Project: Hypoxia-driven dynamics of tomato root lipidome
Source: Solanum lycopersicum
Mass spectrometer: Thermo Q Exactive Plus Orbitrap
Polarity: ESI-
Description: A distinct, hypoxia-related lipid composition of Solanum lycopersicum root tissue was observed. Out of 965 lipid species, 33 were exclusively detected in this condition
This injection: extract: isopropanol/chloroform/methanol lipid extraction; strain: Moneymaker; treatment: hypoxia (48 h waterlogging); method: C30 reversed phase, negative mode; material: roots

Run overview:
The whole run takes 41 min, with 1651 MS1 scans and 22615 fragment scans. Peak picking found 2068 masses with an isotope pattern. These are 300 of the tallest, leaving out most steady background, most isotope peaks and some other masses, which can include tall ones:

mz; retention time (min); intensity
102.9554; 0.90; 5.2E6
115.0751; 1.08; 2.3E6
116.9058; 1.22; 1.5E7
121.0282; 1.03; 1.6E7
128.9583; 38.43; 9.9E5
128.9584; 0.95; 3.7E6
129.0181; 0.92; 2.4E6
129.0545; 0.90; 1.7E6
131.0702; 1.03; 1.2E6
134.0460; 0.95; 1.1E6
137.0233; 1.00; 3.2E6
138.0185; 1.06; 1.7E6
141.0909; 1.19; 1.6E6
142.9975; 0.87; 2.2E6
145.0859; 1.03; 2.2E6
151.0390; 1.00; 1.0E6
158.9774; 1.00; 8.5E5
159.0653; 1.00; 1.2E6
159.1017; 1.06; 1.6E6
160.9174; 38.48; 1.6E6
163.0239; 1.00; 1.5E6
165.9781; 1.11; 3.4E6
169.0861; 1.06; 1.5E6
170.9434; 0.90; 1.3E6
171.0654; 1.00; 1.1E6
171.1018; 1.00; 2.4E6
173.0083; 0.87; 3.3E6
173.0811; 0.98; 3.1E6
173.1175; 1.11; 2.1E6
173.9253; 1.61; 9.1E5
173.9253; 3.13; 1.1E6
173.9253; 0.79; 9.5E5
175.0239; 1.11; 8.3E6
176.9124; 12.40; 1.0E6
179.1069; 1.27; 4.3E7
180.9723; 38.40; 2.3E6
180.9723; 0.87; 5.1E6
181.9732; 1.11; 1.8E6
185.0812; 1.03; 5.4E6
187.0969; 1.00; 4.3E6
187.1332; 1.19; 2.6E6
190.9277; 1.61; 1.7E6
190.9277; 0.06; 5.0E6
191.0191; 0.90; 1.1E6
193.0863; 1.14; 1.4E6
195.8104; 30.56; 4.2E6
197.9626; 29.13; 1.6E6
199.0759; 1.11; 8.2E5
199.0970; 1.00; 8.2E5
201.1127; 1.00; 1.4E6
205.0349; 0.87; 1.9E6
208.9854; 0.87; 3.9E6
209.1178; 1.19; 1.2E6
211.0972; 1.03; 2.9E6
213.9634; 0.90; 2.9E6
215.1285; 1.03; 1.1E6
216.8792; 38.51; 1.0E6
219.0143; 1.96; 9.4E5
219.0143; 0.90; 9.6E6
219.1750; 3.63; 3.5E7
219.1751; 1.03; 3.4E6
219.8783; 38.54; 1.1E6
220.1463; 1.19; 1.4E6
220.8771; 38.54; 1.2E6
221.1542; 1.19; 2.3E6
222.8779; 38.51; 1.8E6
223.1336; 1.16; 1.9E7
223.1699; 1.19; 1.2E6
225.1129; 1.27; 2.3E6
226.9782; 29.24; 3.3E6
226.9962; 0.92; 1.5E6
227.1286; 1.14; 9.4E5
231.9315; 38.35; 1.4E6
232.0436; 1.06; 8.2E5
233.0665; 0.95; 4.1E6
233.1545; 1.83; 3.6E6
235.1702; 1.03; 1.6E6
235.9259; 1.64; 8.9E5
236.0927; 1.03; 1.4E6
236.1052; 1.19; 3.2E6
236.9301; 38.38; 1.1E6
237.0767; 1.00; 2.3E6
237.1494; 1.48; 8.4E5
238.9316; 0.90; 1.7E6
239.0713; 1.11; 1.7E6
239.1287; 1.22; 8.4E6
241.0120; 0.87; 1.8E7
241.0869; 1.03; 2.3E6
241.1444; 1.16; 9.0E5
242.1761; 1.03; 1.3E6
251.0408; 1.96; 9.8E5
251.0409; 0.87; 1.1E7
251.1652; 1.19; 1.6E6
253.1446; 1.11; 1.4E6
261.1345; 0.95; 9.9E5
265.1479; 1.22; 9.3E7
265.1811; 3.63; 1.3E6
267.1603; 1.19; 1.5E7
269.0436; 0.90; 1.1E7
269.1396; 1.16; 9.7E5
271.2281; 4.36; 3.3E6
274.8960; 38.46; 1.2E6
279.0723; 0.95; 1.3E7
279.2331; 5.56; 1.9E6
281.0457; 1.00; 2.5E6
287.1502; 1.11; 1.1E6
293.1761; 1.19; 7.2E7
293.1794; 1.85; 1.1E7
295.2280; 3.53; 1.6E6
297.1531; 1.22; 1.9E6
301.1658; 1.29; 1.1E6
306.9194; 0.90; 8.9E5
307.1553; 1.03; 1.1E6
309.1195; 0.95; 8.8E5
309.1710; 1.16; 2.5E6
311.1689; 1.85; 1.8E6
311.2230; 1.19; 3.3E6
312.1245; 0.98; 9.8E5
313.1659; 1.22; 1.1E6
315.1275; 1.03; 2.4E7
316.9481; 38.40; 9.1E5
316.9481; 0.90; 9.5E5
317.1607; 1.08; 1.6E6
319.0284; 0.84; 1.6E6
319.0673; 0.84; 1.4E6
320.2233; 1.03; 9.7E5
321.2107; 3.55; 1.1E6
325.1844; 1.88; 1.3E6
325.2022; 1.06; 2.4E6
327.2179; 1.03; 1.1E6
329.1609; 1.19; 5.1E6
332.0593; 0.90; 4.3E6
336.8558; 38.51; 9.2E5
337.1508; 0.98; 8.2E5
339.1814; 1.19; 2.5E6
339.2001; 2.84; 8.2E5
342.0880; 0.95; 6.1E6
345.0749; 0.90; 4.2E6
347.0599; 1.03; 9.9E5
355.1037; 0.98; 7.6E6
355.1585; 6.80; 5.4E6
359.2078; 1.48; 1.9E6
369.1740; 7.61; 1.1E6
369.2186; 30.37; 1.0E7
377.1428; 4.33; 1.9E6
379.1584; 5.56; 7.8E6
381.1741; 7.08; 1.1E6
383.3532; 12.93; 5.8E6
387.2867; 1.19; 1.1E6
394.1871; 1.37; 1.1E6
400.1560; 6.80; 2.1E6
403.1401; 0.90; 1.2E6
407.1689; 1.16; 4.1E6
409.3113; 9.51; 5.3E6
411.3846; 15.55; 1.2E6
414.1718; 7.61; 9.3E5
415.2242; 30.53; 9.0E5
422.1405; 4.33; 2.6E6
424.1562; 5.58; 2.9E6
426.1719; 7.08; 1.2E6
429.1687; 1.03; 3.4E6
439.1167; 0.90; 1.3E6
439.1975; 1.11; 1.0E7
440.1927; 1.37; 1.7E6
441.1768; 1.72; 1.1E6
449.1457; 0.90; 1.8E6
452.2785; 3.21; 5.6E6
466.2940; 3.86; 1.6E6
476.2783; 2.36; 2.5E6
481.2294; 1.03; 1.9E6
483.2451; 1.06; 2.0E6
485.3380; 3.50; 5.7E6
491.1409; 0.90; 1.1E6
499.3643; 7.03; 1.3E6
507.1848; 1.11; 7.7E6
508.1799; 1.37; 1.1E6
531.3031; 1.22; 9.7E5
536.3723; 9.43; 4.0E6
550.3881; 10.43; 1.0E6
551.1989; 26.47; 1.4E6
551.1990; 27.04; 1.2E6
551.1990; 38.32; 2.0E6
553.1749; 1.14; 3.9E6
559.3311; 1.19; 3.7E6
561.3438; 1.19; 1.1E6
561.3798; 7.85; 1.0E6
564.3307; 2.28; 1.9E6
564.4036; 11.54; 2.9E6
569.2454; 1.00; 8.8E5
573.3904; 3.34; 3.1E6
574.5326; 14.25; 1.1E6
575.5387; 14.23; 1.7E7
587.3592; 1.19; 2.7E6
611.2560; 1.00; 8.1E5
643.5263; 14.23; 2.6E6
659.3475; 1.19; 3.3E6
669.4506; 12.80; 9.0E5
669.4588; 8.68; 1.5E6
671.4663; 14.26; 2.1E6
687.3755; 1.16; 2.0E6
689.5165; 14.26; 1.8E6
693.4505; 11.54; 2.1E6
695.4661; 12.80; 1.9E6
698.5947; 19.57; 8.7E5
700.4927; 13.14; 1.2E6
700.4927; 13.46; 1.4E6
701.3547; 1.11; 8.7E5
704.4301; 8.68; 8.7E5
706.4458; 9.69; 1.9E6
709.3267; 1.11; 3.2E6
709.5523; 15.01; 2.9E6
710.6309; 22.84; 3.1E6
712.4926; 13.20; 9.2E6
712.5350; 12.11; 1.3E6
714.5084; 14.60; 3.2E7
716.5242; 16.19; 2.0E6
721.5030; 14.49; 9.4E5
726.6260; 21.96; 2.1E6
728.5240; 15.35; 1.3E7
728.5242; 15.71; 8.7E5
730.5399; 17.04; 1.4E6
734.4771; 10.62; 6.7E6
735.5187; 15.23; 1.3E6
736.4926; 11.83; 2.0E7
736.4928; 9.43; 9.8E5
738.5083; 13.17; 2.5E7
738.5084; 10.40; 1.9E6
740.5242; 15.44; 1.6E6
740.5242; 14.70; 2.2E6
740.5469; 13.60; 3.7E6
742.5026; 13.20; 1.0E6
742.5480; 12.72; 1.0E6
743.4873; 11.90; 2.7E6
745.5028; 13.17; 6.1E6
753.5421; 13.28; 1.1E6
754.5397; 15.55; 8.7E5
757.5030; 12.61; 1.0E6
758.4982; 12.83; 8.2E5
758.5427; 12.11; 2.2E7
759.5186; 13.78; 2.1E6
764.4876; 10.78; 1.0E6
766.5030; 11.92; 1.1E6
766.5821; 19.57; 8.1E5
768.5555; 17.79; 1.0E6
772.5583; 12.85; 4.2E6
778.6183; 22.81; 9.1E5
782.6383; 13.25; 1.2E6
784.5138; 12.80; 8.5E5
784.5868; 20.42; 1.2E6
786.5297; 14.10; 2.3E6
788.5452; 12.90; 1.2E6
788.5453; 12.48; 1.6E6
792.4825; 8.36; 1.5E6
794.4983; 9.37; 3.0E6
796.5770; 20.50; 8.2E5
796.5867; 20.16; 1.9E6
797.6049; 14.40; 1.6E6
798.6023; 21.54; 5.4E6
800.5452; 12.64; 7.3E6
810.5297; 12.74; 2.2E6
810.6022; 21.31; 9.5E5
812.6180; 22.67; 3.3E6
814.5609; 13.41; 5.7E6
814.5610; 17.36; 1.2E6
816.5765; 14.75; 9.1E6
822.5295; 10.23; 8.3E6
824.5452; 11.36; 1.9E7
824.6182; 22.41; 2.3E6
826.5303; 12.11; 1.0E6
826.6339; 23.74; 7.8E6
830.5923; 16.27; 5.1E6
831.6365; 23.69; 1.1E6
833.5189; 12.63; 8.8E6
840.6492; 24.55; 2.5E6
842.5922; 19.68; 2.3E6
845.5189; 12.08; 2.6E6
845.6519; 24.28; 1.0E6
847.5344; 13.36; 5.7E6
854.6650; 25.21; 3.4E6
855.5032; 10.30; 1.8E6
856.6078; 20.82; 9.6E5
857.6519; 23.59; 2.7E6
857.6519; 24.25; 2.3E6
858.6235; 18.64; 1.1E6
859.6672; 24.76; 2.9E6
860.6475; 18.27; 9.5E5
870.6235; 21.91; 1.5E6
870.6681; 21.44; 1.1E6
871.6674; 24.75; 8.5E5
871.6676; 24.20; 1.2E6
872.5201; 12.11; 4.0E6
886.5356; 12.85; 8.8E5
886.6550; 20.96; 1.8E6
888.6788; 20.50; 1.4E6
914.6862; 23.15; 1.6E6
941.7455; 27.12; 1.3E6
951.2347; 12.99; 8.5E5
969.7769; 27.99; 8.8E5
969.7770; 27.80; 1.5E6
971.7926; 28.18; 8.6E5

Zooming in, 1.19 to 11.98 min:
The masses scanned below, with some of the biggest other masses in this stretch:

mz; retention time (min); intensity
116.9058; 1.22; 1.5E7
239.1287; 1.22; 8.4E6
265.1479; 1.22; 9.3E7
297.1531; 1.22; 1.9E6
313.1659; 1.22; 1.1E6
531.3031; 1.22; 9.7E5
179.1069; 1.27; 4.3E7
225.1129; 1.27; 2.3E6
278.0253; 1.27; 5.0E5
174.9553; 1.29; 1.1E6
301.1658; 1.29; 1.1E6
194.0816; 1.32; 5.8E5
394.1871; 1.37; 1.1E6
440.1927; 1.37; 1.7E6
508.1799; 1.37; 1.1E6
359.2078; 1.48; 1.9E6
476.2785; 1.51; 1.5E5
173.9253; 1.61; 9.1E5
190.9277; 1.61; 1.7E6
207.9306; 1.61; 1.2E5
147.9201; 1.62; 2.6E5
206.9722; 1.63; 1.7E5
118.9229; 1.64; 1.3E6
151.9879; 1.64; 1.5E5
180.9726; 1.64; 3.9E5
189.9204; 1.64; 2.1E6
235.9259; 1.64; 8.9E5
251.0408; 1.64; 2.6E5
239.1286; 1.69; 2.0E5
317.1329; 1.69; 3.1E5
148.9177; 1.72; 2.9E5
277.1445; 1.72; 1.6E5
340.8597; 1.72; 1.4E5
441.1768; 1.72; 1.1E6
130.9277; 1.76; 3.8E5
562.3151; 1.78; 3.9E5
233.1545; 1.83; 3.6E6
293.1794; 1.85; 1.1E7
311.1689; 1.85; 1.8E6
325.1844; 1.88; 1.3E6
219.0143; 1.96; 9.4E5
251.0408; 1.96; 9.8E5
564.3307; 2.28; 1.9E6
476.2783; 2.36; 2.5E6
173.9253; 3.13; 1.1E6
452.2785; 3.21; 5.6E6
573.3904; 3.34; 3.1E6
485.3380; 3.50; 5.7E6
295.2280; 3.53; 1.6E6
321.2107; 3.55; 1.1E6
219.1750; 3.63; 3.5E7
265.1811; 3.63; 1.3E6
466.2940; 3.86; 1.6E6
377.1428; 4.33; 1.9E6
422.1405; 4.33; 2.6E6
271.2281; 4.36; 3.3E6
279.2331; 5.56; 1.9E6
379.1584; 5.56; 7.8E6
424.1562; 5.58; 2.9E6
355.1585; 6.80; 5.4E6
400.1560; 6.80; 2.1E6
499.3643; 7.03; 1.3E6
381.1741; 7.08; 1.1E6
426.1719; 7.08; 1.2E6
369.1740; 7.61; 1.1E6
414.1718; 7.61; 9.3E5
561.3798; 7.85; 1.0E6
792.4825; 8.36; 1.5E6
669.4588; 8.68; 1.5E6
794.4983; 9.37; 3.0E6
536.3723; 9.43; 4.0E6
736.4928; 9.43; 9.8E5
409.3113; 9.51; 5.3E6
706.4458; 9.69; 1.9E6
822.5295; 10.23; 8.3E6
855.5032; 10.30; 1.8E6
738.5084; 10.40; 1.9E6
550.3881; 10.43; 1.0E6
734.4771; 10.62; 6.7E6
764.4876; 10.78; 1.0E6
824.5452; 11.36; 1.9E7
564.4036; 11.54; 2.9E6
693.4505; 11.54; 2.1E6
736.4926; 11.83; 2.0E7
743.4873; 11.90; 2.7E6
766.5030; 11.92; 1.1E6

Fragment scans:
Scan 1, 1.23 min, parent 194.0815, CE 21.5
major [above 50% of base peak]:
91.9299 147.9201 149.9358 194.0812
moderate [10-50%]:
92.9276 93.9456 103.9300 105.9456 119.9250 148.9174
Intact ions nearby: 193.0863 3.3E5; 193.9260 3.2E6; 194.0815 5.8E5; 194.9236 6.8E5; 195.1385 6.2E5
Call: Reads as inorganic or metal-containing ion. (p = 0.80) The spectrum may be mixed.

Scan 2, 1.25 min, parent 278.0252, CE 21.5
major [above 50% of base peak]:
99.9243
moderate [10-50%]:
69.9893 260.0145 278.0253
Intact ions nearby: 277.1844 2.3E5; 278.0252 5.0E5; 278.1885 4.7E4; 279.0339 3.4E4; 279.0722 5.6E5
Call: Reads as inorganic or metal-containing ion. (p = 0.80)

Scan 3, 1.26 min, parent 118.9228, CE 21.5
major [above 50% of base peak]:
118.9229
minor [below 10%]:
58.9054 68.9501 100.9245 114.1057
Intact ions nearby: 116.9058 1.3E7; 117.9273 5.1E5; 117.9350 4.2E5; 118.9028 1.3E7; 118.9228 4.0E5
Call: Reads as inorganic or metal-containing ion. (p = 0.65) The spectrum may be mixed.

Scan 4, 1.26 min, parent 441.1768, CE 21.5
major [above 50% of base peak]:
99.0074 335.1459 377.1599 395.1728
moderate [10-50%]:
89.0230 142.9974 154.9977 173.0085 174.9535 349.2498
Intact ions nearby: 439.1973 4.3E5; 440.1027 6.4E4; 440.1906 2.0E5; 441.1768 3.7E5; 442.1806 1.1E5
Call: Ion formula probably C21H29O10-.

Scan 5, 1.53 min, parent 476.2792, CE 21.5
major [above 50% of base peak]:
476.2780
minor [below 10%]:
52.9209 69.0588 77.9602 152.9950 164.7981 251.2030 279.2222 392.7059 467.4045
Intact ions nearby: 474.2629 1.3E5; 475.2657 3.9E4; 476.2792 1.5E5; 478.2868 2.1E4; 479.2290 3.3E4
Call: The ion is C23H43NO7P-. A better scan would help confirm this.

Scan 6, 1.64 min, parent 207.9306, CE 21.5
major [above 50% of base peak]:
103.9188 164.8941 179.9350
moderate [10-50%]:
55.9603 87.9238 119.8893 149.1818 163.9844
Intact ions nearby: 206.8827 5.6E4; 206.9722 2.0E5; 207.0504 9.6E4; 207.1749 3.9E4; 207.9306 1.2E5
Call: Reads as inorganic or metal-containing ion. (p = 0.80)

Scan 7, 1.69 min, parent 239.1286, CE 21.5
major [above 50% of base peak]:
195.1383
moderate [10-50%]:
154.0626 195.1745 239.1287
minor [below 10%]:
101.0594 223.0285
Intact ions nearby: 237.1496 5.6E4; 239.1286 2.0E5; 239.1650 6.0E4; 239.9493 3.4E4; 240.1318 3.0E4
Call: Ion C13H19O4-, likely [M-H]- of C13H20O4; structure open. A better scan would help confirm this. (p = 0.78).
Annotated peaks:
m/z 154.0626 C8H10O3-•
m/z 195.1383 C12H19O2- (loss of CO2)
m/z 239.1287 C13H19O4- precursor

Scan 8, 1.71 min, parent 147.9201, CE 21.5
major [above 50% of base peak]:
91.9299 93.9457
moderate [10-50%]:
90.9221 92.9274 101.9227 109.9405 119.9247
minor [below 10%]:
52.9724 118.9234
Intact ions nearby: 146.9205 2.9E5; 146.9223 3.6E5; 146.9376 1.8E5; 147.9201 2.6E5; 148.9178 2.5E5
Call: Reads as inorganic or metal-containing ion. (p = 0.80)

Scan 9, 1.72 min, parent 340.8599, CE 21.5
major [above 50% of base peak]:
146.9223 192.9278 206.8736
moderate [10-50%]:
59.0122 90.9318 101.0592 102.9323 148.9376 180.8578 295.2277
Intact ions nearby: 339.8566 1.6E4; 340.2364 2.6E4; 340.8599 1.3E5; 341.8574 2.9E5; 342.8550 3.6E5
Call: Reads as inorganic or metal-containing ion. (p = 0.80)

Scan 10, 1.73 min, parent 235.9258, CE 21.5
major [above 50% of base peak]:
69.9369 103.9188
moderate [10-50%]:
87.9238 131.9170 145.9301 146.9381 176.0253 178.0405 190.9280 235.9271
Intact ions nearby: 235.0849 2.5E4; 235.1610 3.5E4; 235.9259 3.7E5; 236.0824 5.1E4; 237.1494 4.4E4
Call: Reads as inorganic or metal-containing ion. (p = 0.80)

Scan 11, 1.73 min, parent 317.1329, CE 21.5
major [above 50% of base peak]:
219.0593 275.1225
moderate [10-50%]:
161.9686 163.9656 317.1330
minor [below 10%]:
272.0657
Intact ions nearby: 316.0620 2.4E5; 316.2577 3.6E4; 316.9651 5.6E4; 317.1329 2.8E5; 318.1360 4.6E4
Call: Mass differences fit C2H2O to 275.1225. Tentative formulas, best first: C17H21N2O2S- 0.36.

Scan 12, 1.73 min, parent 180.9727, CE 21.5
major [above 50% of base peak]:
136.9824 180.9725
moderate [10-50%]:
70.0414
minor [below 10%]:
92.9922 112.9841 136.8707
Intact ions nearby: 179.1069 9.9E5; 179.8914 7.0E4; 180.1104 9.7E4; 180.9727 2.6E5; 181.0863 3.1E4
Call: Reads as inorganic or metal-containing ion. (p = 0.80)

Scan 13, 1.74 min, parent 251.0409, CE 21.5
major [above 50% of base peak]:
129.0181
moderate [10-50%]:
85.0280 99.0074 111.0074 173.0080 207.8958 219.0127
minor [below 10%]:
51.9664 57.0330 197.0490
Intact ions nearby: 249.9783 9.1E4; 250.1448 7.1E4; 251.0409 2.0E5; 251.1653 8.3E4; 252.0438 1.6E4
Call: The ion is C8H11O9-.

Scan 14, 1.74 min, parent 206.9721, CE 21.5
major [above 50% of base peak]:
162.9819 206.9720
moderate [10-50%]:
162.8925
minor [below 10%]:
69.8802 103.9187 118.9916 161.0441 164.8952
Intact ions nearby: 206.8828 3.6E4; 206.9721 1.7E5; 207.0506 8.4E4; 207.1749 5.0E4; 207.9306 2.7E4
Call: Reads as inorganic or metal-containing ion. (p = 0.80) The spectrum may be mixed.

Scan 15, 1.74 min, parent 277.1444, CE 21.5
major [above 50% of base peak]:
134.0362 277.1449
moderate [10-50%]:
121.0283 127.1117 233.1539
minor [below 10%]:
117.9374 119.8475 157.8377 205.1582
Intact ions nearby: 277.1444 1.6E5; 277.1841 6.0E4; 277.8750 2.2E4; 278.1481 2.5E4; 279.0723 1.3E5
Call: Ion formula probably C16H21O4-. A better scan would help confirm this.

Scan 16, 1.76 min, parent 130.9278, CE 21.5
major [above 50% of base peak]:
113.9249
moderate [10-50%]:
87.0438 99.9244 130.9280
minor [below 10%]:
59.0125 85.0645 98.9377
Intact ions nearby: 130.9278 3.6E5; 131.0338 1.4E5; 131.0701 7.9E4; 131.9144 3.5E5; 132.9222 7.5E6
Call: Reads as inorganic or metal-containing ion. (p = 0.80)

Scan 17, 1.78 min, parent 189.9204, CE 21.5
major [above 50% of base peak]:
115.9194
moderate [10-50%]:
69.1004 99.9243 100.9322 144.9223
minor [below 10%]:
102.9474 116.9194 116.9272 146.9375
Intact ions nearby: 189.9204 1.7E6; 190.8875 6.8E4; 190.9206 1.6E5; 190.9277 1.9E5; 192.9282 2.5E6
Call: Reads as inorganic or metal-containing ion. (p = 0.80)

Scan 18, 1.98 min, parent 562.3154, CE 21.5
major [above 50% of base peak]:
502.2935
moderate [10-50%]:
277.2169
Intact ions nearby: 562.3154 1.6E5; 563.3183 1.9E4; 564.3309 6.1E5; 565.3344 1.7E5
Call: Fragments are those of a lysophosphatidylcholine. Mass fits LPC 18:3, C26H48NO7P, as [M+HCOO]-.
Annotated peaks:
m/z 277.2169 C18H29O2-
m/z 502.2935 C25H45NO7P- (loss of C2H4O2)

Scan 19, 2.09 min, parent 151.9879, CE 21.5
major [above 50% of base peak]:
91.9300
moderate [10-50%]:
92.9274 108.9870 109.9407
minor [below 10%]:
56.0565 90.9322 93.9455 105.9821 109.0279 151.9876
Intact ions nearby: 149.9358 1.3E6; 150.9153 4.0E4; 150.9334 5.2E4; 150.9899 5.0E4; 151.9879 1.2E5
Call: Reads as inorganic or metal-containing ion. (p = 0.80)

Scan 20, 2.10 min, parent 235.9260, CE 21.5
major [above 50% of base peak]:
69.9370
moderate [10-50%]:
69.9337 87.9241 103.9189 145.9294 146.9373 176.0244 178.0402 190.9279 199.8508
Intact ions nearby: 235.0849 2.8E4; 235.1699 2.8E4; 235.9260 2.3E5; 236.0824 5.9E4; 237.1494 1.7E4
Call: Reads as inorganic or metal-containing ion. (p = 0.80)

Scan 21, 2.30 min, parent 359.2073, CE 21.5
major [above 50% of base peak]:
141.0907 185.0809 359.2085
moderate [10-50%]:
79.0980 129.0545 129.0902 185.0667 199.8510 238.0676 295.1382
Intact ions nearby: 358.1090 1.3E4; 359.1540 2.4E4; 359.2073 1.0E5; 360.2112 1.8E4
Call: Ion formula probably C18H31O7-.

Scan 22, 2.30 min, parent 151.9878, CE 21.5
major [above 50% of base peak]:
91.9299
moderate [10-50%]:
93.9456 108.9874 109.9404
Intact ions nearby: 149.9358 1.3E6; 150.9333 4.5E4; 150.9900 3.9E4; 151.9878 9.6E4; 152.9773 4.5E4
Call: Reads as inorganic or metal-containing ion. (p = 0.80)

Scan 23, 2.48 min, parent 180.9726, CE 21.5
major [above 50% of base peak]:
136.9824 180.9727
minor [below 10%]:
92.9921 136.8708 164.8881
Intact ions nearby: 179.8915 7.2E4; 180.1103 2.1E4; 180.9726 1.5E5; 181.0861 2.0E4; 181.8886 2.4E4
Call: Reads as inorganic or metal-containing ion. (p = 0.80)

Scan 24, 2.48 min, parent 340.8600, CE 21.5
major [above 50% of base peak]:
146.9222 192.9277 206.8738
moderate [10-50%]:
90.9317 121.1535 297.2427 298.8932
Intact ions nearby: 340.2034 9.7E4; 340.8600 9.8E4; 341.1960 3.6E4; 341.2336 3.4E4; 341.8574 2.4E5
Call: Reads as inorganic or metal-containing ion. (p = 0.80) The spectrum may be mixed.

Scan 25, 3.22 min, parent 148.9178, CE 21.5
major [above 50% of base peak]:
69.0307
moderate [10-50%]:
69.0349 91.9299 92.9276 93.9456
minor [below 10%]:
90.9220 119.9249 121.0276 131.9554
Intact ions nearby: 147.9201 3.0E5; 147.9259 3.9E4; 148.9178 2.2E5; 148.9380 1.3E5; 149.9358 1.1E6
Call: Reads as inorganic or metal-containing ion. A better scan would help confirm this. (p = 0.78)

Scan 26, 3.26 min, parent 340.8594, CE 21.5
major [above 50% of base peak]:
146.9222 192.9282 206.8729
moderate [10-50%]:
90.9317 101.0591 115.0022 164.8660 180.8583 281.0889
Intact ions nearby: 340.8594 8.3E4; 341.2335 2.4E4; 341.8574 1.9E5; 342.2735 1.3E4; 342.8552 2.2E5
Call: Reads as inorganic or metal-containing ion. (p = 0.80)

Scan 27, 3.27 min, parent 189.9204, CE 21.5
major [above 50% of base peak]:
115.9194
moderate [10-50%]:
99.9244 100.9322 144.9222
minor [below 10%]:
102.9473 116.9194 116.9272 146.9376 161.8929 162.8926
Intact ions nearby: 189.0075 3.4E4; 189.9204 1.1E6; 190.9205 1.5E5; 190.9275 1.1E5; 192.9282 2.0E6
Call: Reads as inorganic or metal-containing ion. (p = 0.80)

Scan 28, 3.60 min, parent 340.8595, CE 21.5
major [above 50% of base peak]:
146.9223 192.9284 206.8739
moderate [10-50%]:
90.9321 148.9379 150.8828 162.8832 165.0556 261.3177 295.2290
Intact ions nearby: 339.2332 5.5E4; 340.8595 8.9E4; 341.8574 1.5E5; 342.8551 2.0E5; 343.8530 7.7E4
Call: Reads as inorganic or metal-containing ion. (p = 0.80)

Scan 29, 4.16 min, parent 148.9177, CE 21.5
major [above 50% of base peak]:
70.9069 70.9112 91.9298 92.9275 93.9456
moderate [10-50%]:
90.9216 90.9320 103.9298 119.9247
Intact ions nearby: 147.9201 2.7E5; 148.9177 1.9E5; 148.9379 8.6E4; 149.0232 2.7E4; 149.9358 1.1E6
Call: Reads as inorganic or metal-containing ion. (p = 0.80)

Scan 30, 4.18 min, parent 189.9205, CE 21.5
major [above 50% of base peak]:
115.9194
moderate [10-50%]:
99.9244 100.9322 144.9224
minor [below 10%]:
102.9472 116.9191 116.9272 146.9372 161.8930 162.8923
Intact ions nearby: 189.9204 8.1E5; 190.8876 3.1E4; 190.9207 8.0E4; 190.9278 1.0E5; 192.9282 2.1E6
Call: Reads as inorganic or metal-containing ion. (p = 0.80)

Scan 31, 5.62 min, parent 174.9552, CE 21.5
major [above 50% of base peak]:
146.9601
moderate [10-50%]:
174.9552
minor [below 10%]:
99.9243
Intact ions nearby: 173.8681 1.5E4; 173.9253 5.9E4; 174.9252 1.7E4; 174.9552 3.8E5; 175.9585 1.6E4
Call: Reads as inorganic or metal-containing ion. (p = 0.80)

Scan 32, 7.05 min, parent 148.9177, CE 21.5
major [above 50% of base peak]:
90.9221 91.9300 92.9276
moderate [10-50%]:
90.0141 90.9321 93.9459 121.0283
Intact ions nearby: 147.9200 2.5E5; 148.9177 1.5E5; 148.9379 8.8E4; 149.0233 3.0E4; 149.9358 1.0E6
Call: Reads as inorganic or metal-containing ion. (p = 0.80)

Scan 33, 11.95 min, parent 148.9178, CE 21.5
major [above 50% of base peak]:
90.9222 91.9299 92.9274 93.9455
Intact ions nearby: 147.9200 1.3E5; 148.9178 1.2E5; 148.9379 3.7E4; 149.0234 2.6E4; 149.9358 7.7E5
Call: Reads as inorganic or metal-containing ion. (p = 0.80)

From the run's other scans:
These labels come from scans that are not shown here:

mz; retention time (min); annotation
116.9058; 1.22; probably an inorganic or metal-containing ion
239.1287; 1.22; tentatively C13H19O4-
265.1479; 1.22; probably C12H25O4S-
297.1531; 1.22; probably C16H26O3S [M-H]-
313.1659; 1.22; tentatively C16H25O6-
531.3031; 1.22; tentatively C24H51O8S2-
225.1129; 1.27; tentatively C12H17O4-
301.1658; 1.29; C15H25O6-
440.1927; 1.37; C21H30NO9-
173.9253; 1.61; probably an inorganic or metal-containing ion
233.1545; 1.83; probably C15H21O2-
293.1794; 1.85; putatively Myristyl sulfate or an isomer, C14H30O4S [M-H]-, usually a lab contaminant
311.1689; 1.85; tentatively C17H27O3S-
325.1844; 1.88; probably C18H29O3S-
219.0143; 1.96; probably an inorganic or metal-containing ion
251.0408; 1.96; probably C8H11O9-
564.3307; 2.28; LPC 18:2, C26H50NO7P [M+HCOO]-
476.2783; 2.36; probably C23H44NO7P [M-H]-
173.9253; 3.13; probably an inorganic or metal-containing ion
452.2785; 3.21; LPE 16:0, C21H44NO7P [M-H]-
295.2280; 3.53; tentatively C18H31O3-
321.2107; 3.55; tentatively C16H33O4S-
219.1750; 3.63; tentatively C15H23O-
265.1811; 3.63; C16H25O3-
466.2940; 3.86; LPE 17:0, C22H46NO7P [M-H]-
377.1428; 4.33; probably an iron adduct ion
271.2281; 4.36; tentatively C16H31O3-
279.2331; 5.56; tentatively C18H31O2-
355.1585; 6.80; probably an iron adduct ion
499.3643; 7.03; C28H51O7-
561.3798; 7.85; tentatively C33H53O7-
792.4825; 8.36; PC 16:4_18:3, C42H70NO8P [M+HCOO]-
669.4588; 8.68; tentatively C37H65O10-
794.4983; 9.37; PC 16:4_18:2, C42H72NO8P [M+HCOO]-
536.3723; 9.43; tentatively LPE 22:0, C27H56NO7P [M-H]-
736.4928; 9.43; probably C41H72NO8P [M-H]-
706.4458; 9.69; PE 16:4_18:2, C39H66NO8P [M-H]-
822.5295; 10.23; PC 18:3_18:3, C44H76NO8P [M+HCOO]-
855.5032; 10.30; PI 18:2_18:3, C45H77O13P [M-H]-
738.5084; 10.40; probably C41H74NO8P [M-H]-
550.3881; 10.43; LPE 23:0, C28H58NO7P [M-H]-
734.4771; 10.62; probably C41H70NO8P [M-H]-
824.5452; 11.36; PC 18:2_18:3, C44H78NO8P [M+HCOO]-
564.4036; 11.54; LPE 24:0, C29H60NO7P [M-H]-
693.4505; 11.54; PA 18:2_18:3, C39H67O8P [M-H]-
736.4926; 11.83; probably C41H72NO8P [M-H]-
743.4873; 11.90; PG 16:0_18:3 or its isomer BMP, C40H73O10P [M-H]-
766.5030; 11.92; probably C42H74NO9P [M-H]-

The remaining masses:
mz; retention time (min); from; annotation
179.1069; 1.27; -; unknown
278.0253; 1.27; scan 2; probably an inorganic or metal-containing ion
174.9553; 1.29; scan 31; probably an inorganic or metal-containing ion
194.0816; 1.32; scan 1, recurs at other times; probably an inorganic or metal-containing ion (perhaps background, or a peak's tail)
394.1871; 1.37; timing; probably [M-H]- of the molecule that gives 440.1927 (C20H29NO7)
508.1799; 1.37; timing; probably [M+HCOO+HCOONa]- of the molecule that gives 440.1927 (C20H29NO7)
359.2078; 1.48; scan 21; tentatively C18H31O7-
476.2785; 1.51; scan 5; probably C23H43NO7P-
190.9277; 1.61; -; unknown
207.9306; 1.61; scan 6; probably an inorganic or metal-containing ion
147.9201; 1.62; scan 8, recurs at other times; probably an inorganic or metal-containing ion (perhaps background, or a peak's tail)
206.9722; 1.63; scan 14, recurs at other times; probably an inorganic or metal-containing ion (perhaps background, or a peak's tail)
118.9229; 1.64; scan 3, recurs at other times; probably an inorganic or metal-containing ion (perhaps background, or a peak's tail)
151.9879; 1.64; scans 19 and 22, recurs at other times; probably an inorganic or metal-containing ion (perhaps background, or a peak's tail)
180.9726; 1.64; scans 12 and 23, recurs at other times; probably an inorganic or metal-containing ion (perhaps background, or a peak's tail)
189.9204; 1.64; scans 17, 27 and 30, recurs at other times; probably an inorganic or metal-containing ion (perhaps background, or a peak's tail)
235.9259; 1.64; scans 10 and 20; probably an inorganic or metal-containing ion
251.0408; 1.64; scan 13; probably C8H11O9-
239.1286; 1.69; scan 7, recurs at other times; probably C13H20O4 [M-H]- (perhaps background, or a peak's tail)
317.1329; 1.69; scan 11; unknown
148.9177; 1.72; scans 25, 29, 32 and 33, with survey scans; probably an isotope peak of 146.9206
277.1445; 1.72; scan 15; tentatively C16H21O4-
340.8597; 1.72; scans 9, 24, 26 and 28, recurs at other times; probably an inorganic or metal-containing ion (perhaps background, or a peak's tail)
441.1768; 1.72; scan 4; tentatively C21H29O10-
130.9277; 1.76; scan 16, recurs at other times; probably an inorganic or metal-containing ion (perhaps background, or a peak's tail)
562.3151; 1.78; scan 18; LPC 18:3, C26H48NO7P [M+HCOO]-
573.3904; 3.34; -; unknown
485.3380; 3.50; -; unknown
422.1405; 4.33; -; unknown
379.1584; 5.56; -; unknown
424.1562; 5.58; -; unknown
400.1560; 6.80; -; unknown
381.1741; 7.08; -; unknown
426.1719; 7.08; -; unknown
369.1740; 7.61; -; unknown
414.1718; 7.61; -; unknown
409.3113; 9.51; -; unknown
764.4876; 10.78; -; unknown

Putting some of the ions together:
- At 1.37 min, 3 masses probably come from one molecule, C20H29NO7: 440.1927 [M+HCOO]-, 394.1871 [M-H]- and 508.1799 [M+HCOO+HCOONa]-.